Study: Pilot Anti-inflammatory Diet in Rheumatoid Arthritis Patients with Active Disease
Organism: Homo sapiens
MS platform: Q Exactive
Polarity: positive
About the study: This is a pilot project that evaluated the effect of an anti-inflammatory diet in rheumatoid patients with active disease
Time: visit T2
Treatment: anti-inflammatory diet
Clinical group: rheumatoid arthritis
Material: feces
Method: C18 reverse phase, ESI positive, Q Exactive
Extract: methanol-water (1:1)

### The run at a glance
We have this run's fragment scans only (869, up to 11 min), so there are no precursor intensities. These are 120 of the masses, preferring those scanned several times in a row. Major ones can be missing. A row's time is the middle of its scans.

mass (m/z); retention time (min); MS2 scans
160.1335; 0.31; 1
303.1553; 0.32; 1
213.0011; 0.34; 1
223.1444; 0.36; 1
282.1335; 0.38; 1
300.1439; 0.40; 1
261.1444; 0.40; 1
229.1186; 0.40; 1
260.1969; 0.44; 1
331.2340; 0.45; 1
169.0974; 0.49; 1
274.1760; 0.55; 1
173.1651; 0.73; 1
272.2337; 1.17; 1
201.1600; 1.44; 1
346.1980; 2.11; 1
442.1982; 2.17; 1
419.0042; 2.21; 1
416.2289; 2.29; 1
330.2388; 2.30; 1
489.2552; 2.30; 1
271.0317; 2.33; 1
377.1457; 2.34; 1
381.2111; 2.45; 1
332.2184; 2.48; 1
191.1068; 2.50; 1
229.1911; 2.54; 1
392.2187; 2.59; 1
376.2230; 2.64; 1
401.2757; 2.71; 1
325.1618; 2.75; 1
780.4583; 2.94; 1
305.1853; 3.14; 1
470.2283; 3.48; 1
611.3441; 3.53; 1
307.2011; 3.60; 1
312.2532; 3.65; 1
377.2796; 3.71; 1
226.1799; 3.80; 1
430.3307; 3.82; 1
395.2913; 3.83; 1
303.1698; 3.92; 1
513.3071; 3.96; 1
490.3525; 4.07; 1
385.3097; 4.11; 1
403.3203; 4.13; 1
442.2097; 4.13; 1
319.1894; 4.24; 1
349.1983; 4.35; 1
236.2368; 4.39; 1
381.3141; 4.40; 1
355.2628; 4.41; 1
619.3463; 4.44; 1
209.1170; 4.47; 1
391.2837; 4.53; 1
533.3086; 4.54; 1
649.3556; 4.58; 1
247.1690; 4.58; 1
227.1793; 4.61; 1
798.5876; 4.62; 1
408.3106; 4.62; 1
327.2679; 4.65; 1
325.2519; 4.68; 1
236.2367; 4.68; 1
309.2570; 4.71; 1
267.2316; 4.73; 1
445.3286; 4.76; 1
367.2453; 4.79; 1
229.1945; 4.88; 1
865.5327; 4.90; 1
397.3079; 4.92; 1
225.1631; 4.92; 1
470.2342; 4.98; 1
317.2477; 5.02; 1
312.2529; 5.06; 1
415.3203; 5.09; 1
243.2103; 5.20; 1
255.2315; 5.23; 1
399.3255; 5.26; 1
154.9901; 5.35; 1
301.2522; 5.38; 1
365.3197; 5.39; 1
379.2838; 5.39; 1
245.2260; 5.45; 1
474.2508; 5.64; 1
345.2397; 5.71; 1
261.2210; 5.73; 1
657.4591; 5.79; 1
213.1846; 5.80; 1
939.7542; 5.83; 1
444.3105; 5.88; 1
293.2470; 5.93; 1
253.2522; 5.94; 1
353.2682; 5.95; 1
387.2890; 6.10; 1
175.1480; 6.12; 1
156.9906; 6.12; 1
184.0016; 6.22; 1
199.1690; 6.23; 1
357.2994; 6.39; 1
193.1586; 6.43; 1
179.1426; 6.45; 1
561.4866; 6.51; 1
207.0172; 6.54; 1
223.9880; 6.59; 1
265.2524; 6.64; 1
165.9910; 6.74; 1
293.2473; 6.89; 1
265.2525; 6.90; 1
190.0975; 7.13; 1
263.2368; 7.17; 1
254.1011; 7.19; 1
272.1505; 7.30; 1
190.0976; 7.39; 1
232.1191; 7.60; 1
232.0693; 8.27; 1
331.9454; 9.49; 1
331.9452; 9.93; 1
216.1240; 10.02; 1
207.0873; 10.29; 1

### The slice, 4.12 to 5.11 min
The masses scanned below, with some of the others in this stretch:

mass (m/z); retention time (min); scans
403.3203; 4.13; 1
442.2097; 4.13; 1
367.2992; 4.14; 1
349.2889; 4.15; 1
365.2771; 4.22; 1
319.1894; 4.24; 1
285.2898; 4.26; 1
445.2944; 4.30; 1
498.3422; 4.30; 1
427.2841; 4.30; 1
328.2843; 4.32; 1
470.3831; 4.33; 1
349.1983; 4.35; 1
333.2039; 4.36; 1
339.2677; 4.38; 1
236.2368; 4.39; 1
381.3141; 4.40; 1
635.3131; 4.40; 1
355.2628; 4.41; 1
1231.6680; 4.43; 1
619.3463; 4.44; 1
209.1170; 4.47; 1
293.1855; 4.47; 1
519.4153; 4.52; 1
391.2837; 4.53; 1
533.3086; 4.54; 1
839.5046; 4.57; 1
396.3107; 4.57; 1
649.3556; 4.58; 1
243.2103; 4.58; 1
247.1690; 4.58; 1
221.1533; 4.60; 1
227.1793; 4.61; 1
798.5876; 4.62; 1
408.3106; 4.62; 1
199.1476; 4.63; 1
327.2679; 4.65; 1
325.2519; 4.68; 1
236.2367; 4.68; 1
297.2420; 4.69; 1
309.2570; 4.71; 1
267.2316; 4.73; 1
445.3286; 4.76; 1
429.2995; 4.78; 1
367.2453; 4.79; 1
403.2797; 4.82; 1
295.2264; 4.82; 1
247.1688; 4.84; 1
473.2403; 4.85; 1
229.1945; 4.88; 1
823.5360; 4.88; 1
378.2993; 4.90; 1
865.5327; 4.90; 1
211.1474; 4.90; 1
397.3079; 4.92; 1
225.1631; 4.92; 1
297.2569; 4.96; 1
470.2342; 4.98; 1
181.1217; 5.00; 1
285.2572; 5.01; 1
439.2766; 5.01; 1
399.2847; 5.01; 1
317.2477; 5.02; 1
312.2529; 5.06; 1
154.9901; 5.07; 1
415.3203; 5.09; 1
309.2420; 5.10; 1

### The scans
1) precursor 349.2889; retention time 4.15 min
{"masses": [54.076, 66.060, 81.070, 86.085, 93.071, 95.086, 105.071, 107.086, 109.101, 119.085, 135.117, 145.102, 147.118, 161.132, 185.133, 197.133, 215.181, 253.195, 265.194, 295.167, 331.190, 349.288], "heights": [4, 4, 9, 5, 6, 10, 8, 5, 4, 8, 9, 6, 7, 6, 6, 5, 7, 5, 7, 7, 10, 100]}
Composition C26H37+; not identified further. Another ion of the same compound would help confirm this.
Peak assignments:
  81.070 = C6H9+
  93.071 = C7H9+
  95.086 = C7H11+
  105.071 = C8H9+
  107.086 = C8H11+
  109.101 = C8H13+
  119.085 = C9H11+
  135.117 = C10H15+
  145.102 = C11H13+
  147.118 = C11H15+
  161.132 = C12H17+
  185.133 = C14H17+
  197.133 = C15H17+
  215.181 = C16H23+
  253.195 = C19H25+
  349.288 = C26H37+ precursor

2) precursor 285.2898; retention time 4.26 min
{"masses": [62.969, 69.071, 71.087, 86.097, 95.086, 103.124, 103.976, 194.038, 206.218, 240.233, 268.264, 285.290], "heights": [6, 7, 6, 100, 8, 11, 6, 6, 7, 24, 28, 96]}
C17H37N2O+; most likely C17H36N2O as [M+H]+. No structure assigned.
Peak assignments:
  69.071 = C5H9+
  71.087 = C5H11+
  86.097 = C5H12N+
  95.086 = C7H11+
  103.124 = C5H15N2+
  240.233 = C15H30NO+
  268.264 = C17H34NO+
  285.290 = C17H37N2O+ precursor

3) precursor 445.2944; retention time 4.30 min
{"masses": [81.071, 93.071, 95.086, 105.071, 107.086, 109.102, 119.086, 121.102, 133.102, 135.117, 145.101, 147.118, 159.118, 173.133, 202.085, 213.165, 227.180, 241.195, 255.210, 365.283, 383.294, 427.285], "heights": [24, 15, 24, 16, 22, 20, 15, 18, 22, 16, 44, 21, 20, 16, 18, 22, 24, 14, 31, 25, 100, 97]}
Composition C27H41O5+; not identified further.
Peak assignments:
  81.071 = C6H9+
  93.071 = C7H9+
  95.086 = C7H11+
  105.071 = C8H9+
  107.086 = C8H11+
  109.102 = C8H13+
  119.086 = C9H11+
  121.102 = C9H13+
  133.102 = C10H13+
  135.117 = C10H15+
  145.101 = C11H13+
  147.118 = C11H15+
  159.118 = C12H15+
  173.133 = C13H17+
  213.165 = C16H21+
  227.180 = C17H23+
  241.195 = C18H25+
  255.210 = C19H27+
  365.283 = C26H37O+
  383.294 = C26H39O2+
  427.285 = C27H39O4+

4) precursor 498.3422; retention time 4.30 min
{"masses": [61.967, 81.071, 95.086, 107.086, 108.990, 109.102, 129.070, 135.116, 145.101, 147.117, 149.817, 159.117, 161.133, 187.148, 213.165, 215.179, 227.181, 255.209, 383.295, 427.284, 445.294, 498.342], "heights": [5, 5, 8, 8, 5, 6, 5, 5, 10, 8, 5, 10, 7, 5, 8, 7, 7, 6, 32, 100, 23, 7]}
C27H48NO7+; most likely C27H44O7 as [M+NH4]+. No structure assigned.
Peak assignments:
  81.071 = C6H9+
  95.086 = C7H11+
  107.086 = C8H11+
  129.070 = C10H9+
  135.116 = C10H15+
  145.101 = C11H13+
  147.117 = C11H15+
  159.117 = C12H15+
  161.133 = C12H17+
  187.148 = C14H19+
  213.165 = C16H21+
  215.179 = C16H23+
  227.181 = C17H23+
  383.295 = C26H39O2+
  427.284 = C27H39O4+
  445.294 = C27H41O5+
  498.342 = C27H48NO7+ precursor
Structure candidates for C27H44O7 [M+NH4]+, most likely first:
  13% CC(CCCC(C(=O)O)C(=O)O)C1CCC2C3C(O)CC4CC(O)CCC4(C)C3CC(O)C12C (in silico)
  87% other

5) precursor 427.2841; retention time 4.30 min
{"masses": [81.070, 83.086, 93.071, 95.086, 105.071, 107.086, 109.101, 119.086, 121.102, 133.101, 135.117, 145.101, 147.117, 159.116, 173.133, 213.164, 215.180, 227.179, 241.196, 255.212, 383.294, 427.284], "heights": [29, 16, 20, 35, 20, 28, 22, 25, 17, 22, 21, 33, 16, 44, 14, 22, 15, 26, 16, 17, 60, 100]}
Precursor ion composition C27H39O4+; no structure assigned.
Peak assignments:
  81.070 = C6H9+
  83.086 = C6H11+
  93.071 = C7H9+
  95.086 = C7H11+
  105.071 = C8H9+
  107.086 = C8H11+
  109.101 = C8H13+
  119.086 = C9H11+
  121.102 = C9H13+
  133.101 = C10H13+
  135.117 = C10H15+
  145.101 = C11H13+
  147.117 = C11H15+
  159.116 = C12H15+
  173.133 = C13H17+
  213.164 = C16H21+
  215.180 = C16H23+
  227.179 = C17H23+
  241.196 = C18H25+
  255.212 = C19H27+
  383.294 = C26H39O2+
  427.284 = C27H39O4+ precursor

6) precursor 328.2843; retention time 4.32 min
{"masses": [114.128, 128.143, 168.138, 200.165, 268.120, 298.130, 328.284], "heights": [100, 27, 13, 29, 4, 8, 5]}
Composition C19H38NO3+; not identified further.
Peak assignments:
  114.128 = C7H16N+
  128.143 = C8H18N+
  168.138 = C10H18NO+
  200.165 = C11H22NO2+
  328.284 = C19H38NO3+ precursor

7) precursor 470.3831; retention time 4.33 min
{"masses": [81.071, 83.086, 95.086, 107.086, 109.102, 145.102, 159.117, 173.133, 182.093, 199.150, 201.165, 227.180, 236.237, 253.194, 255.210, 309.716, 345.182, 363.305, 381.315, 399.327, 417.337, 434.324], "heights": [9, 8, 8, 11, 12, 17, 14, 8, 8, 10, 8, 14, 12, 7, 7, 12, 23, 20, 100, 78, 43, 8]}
C27H52NO5+; most likely C27H48O5 as [M+NH4]+. No structure assigned.
Peak assignments:
  81.071 = C6H9+
  83.086 = C6H11+
  95.086 = C7H11+
  107.086 = C8H11+
  109.102 = C8H13+
  145.102 = C11H13+
  159.117 = C12H15+
  173.133 = C13H17+
  201.165 = C15H21+
  227.180 = C17H23+
  236.237 = C16H30N+
  381.315 = C27H41O+
  399.327 = C27H43O2+
  417.337 = C27H45O3+
Structure candidates for C27H48O5 [M+NH4]+, most likely first:
  14% 5beta-Bufol, CC(CCCC(C)(O)CO)C1CCC2C3C(O)CC4CC(O)CCC4(C)C3CC(O)C12C
  8% 5b-Cholestane-3a,7a,12a,24,25-pentol, CC(CCC(O)C(C)(C)O)C1CCC2C3C(O)CC4CC(O)CCC4(C)C3CC(O)C12C
  5% 5b-Cholestane-3a,7a,12a,23R,25-pentol, CC(CC(O)CC(C)(C)O)C1CCC2C3C(O)CC4CC(O)CCC4(C)C3CC(O)C12C
  4% 5beta-cholestane-3alpha,7alpha,12alpha,24,26-pentol, CC(CO)C(O)CCC(C)C1CCC2C3C(O)CC4CC(O)CCC4(C)C3CC(O)C12C
  69% other

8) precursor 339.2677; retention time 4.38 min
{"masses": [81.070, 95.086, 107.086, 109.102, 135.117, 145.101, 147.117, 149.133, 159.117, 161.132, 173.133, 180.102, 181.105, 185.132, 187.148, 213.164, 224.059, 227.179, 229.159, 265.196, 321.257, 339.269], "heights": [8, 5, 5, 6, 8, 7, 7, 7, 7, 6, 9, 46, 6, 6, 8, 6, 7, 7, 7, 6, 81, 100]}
Ion formula probably C24H35O+.
Peak assignments:
  81.070 = C6H9+
  95.086 = C7H11+
  107.086 = C8H11+
  109.102 = C8H13+
  135.117 = C10H15+
  145.101 = C11H13+
  147.117 = C11H15+
  149.133 = C11H17+
  159.117 = C12H15+
  161.132 = C12H17+
  173.133 = C13H17+
  185.132 = C14H17+
  187.148 = C14H19+
  213.164 = C16H21+
  227.179 = C17H23+
  229.159 = C16H21O+
  265.196 = C20H25+
  321.257 = C24H33+
  339.269 = C24H35O+ precursor

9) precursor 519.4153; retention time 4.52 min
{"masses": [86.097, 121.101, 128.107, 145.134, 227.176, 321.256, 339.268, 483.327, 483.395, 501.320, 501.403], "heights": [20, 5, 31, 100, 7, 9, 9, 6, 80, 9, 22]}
C31H55N2O4+; most likely C31H54N2O4 as [M+H]+. No structure assigned.
Peak assignments:
  86.097 = C5H12N+
  121.101 = C9H13+
  128.107 = C7H14NO+
  145.134 = C7H17N2O+
  227.176 = C12H23N2O2+
  483.395 = C31H51N2O2+
Structure candidates for C31H54N2O4 [M+H]+, most likely first:
  20% CC(=O)NCCCCCNC(=O)CCC(C)C1CCC2C3CCC4CC(O)CCC4(C)C3CC(O)C12C (in silico)
  4% CC(=O)NCCCCCNC(=O)CCC(C)C1CCC2C3CC(O)C4CC(O)CCC4(C)C3CCC12C (in silico)
  76% other

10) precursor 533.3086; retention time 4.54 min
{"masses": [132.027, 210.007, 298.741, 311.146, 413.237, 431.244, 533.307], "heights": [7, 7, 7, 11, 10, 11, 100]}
Ion formula probably C28H46NaO8+.
Peak assignments:
  311.146 = C14H24NaO6+
  431.244 = C25H35O6+
  533.307 = C28H46NaO8+ precursor

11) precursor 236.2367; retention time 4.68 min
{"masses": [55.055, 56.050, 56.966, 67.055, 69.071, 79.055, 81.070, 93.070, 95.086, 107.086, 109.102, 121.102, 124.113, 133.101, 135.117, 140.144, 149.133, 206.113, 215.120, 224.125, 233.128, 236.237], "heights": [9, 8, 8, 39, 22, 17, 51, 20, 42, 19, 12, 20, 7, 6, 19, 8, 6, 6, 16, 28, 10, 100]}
C16H30N+; most likely C16H29N as [M+H]+. No structure assigned.
Peak assignments:
  55.055 = C4H7+
  56.050 = C3H6N+
  67.055 = C5H7+
  69.071 = C5H9+
  79.055 = C6H7+
  81.070 = C6H9+
  93.070 = C7H9+
  95.086 = C7H11+
  107.086 = C8H11+
  109.102 = C8H13+
  121.102 = C9H13+
  124.113 = C8H14N+
  135.117 = C10H15+
  140.144 = C9H18N+
  149.133 = C11H17+
  236.237 = C16H30N+ precursor
Structure candidates for C16H29N [M+H]+, most likely first:
  12% CCCCC=CC=CC=CCCCCCCN (in silico)
  88% other

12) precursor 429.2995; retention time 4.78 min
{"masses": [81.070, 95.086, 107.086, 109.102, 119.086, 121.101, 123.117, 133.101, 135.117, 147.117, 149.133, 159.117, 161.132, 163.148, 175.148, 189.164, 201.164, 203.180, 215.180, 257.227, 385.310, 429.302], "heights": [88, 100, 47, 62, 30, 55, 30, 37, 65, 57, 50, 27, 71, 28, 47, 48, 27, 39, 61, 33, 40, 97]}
Composition C27H41O4+; not identified further.
Peak assignments:
  81.070 = C6H9+
  95.086 = C7H11+
  107.086 = C8H11+
  109.102 = C8H13+
  119.086 = C9H11+
  121.101 = C9H13+
  123.117 = C9H15+
  133.101 = C10H13+
  135.117 = C10H15+
  147.117 = C11H15+
  149.133 = C11H17+
  159.117 = C12H15+
  161.132 = C12H17+
  163.148 = C12H19+
  175.148 = C13H19+
  189.164 = C14H21+
  201.164 = C15H21+
  203.180 = C15H23+
  215.180 = C16H23+
  257.227 = C19H29+
  385.310 = C26H41O2+
  429.302 = C27H41O4+ precursor

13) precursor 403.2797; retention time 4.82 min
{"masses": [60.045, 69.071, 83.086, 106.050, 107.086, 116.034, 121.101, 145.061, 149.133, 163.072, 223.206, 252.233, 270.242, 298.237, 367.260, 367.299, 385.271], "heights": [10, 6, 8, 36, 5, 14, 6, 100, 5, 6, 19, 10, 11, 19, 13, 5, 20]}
C20H39N2O6+; most likely C20H38N2O6 as [M+H]+. No structure assigned.
Peak assignments:
  60.045 = C2H6NO+
  69.071 = C5H9+
  83.086 = C6H11+
  106.050 = C3H8NO3+
  107.086 = C8H11+
  116.034 = C4H6NO3+
  121.101 = C9H13+
  145.061 = C5H9N2O3+
  149.133 = C11H17+
  163.072 = C5H11N2O4+
  223.206 = C15H27O+
  252.233 = C16H30NO+
  270.242 = C16H32NO2+
  298.237 = C17H32NO3+
  367.260 = C20H35N2O4+
  385.271 = C20H37N2O5+
Structure candidates for C20H38N2O6 [M+H]+, most likely first:
  12% CC(C)CCCCCCCCCC(O)CC(=O)NCC(=O)NC(CO)C(=O)O (in silico)
  6% CCCCCCCCCCCCC(O)CC(=O)NCC(=O)NC(CO)C(=O)O (in silico)
  82% other

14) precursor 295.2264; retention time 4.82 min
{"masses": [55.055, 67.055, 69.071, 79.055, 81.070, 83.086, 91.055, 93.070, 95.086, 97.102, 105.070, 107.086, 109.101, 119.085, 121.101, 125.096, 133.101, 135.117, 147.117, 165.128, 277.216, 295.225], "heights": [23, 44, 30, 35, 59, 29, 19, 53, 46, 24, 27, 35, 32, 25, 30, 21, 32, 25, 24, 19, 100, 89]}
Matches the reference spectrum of FA 18:3;O: C18H30O3, ion [M+H]+. The places of the oxygens and of any double bond are not determined.
Peak assignments:
  55.055 = C4H7+
  67.055 = C5H7+
  69.071 = C5H9+
  79.055 = C6H7+
  81.070 = C6H9+
  83.086 = C6H11+
  91.055 = C7H7+
  93.070 = C7H9+
  95.086 = C7H11+
  97.102 = C7H13+
  105.070 = C8H9+
  107.086 = C8H11+
  109.101 = C8H13+
  119.085 = C9H11+
  121.101 = C9H13+
  125.096 = C8H13O+
  133.101 = C10H13+
  135.117 = C10H15+
  147.117 = C11H15+
  165.128 = C11H17O+
  277.216 = C18H29O2+
  295.225 = C18H31O3+ precursor

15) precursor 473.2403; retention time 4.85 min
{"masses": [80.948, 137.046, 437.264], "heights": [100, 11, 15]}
Losses from the precursor: HCl to 437.264. Small ions: 137.046 C5H5N4O+.

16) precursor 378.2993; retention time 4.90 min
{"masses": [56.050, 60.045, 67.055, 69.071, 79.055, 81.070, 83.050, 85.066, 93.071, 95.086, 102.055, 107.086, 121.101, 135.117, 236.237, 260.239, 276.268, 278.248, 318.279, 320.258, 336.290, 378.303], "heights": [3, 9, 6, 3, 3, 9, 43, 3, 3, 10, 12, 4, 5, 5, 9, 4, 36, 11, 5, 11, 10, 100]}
Composition C23H40NO3+; not identified further.
Peak assignments:
  56.050 = C3H6N+
  60.045 = C2H6NO+
  67.055 = C5H7+
  69.071 = C5H9+
  79.055 = C6H7+
  81.070 = C6H9+
  83.050 = C5H7O+
  85.066 = C5H9O+
  93.071 = C7H9+
  95.086 = C7H11+
  102.055 = C4H8NO2+
  107.086 = C8H11+
  121.101 = C9H13+
  135.117 = C10H15+
  236.237 = C16H30N+
  276.268 = C19H34N+
  278.248 = C18H32NO+
  318.279 = C21H36NO+
  320.258 = C20H34NO2+
  336.290 = C21H38NO2+
  378.303 = C23H40NO3+ precursor

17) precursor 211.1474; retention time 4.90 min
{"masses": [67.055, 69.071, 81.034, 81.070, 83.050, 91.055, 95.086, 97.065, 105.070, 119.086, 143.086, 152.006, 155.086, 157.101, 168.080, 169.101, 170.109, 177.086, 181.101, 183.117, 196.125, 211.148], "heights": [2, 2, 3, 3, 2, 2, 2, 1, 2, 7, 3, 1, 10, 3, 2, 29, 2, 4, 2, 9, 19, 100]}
Composition C16H19+; not identified further.
Peak assignments:
  67.055 = C5H7+
  69.071 = C5H9+
  81.070 = C6H9+
  91.055 = C7H7+
  95.086 = C7H11+
  105.070 = C8H9+
  119.086 = C9H11+
  143.086 = C11H11+
  155.086 = C12H11+
  157.101 = C12H13+
  169.101 = C13H13+
  181.101 = C14H13+
  183.117 = C14H15+
  196.125 = C15H16+•
  211.148 = C16H19+ precursor

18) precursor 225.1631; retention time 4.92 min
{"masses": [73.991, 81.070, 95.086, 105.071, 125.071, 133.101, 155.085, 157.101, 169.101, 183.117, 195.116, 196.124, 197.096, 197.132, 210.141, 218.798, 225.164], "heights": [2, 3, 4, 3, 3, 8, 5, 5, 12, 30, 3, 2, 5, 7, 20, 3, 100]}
Composition C17H21+; not identified further.
Peak assignments:
  81.070 = C6H9+
  95.086 = C7H11+
  105.071 = C8H9+
  133.101 = C10H13+
  155.085 = C12H11+
  157.101 = C12H13+
  169.101 = C13H13+
  183.117 = C14H15+
  195.116 = C15H15+
  197.132 = C15H17+
  210.141 = C16H18+•
  225.164 = C17H21+ precursor

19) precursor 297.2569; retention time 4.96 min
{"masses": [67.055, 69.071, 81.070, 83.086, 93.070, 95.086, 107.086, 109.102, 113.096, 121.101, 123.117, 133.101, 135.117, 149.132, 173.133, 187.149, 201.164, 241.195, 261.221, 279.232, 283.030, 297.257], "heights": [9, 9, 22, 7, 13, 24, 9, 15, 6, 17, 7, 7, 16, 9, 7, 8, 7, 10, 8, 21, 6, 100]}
Composition C22H33+; not identified further.
Peak assignments:
  67.055 = C5H7+
  69.071 = C5H9+
  81.070 = C6H9+
  83.086 = C6H11+
  93.070 = C7H9+
  95.086 = C7H11+
  107.086 = C8H11+
  109.102 = C8H13+
  121.101 = C9H13+
  123.117 = C9H15+
  133.101 = C10H13+
  135.117 = C10H15+
  149.132 = C11H17+
  173.133 = C13H17+
  187.149 = C14H19+
  201.164 = C15H21+
  241.195 = C18H25+
  297.257 = C22H33+ precursor

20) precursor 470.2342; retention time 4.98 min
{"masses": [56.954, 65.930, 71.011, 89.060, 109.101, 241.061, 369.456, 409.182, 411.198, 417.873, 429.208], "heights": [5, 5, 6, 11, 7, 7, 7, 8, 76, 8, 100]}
Small ions: 109.101 C8H13+, 89.060 C4H9O2+. Candidate ion formulas, none certain: C18H36N3O11+ 0.44.

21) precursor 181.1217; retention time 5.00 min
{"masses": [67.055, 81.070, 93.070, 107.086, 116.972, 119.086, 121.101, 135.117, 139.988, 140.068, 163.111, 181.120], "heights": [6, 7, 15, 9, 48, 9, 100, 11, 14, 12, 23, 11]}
C11H17O2+; most likely C11H16O2 as [M+H]+. No structure assigned.
Peak assignments:
  67.055 = C5H7+
  81.070 = C6H9+
  93.070 = C7H9+
  107.086 = C8H11+
  119.086 = C9H11+
  121.101 = C9H13+
  135.117 = C10H15+
  163.111 = C11H15O+

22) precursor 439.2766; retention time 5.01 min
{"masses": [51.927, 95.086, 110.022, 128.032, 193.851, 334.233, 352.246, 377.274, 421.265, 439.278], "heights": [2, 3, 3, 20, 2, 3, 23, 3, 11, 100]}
C21H40N2NaO6+; most likely C21H40N2O6 as [M+Na]+. No structure assigned. Class: Carboxylic acids and derivatives. Another ion of the same compound would help confirm this.
Peak assignments:
  95.086 = C7H11+
  110.022 = C3H5NNaO2+
  128.032 = C3H7NNaO3+
  352.246 = C18H35NNaO4+
  439.278 = C21H40N2NaO6+ precursor

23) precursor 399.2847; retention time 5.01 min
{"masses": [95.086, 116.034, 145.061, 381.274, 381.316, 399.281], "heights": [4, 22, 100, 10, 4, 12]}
Composition C21H39N2O5+; not identified further. Class: Carboxylic acids and derivatives.
Peak assignments:
  95.086 = C7H11+
  116.034 = C4H6NO3+
  145.061 = C5H9N2O3+
  381.274 = C21H37N2O4+

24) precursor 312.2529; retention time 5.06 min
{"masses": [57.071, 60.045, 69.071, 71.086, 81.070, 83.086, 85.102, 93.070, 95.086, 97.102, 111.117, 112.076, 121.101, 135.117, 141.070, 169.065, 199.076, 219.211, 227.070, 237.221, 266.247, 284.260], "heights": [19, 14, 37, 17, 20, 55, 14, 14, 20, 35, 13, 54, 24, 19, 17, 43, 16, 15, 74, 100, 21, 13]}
Composition C18H34NO3+; not identified further.
Peak assignments:
  57.071 = C4H9+
  60.045 = C2H6NO+
  69.071 = C5H9+
  71.086 = C5H11+
  81.070 = C6H9+
  83.086 = C6H11+
  85.102 = C6H13+
  93.070 = C7H9+
  95.086 = C7H11+
  97.102 = C7H13+
  111.117 = C8H15+
  112.076 = C6H10NO+
  121.101 = C9H13+
  135.117 = C10H15+
  141.070 = C11H9+
  219.211 = C16H27+
  237.221 = C16H29O+
  266.247 = C17H32NO+
  284.260 = C17H34NO2+

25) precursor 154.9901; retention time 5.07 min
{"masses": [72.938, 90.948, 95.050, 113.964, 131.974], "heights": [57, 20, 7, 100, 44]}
Reads as inorganic or metal-containing ion.

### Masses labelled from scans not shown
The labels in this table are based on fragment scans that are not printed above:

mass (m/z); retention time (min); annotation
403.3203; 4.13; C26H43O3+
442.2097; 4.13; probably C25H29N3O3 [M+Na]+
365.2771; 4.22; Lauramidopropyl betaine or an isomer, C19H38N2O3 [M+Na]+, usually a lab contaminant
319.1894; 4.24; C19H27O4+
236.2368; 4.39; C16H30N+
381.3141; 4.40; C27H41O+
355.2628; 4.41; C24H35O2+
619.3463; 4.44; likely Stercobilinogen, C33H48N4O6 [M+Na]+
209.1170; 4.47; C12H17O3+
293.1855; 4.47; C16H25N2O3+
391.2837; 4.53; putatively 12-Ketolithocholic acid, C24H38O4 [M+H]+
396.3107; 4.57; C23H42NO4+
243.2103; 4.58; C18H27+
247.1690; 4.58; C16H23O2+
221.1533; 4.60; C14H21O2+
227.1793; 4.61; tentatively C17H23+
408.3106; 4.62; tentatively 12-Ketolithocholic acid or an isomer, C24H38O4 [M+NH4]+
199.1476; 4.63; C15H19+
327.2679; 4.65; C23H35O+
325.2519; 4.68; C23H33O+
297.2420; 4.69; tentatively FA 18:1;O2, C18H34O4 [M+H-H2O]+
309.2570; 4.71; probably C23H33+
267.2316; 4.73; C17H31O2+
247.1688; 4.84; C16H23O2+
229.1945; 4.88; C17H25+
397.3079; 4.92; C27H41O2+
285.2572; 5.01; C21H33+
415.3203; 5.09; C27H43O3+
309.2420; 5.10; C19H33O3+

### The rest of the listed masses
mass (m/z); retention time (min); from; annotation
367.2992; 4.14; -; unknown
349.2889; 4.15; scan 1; probably C26H37+
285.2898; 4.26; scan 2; probably C17H36N2O [M+H]+
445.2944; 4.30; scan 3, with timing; probably [M+H-2H2O]+ of the molecule that gives 498.3422 (C27H44O7)
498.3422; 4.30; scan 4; probably C27H44O7 [M+NH4]+
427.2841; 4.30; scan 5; C27H39O4+
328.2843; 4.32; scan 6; C19H38NO3+
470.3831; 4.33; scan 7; probably C27H48O5 [M+NH4]+
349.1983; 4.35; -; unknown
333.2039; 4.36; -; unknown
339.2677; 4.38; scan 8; tentatively C24H35O+
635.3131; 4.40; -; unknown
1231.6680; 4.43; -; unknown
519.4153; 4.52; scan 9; probably C31H54N2O4 [M+H]+
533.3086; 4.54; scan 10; tentatively C28H46NaO8+
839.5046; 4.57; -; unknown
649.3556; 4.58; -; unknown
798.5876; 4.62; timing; probably [2M+NH4]+ of the molecule that gives 408.3106 (tentatively 12-Ketolithocholic acid or an isomer)
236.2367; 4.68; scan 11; probably C16H29N [M+H]+
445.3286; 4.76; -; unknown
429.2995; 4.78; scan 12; C27H41O4+
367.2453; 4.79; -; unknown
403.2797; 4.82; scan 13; probably C20H38N2O6 [M+H]+
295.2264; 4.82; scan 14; putatively FA 18:3;O, C18H30O3 [M+H]+
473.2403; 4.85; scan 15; unknown
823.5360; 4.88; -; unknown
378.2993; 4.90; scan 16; C23H40NO3+
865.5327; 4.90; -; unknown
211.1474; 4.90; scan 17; C16H19+
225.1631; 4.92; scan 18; C17H21+
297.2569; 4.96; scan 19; C22H33+
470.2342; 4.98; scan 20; unknown
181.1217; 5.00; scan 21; probably C11H16O2 [M+H]+
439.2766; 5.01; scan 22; probably C21H40N2O6 [M+Na]+
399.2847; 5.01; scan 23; C21H39N2O5+
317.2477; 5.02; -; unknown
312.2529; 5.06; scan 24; C18H34NO3+
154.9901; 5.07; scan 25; probably an inorganic or metal-containing ion

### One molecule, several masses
- At 4.30 min, 2 masses probably come from one molecule, C27H44O7: 498.3422 [M+NH4]+ and 445.2944 [M+H-2H2O]+.
- At 4.62 min, 2 masses probably come from one molecule, tentatively 12-Ketolithocholic acid or an isomer (C24H38O4): 408.3106 [M+NH4]+ and 798.5876 [2M+NH4]+.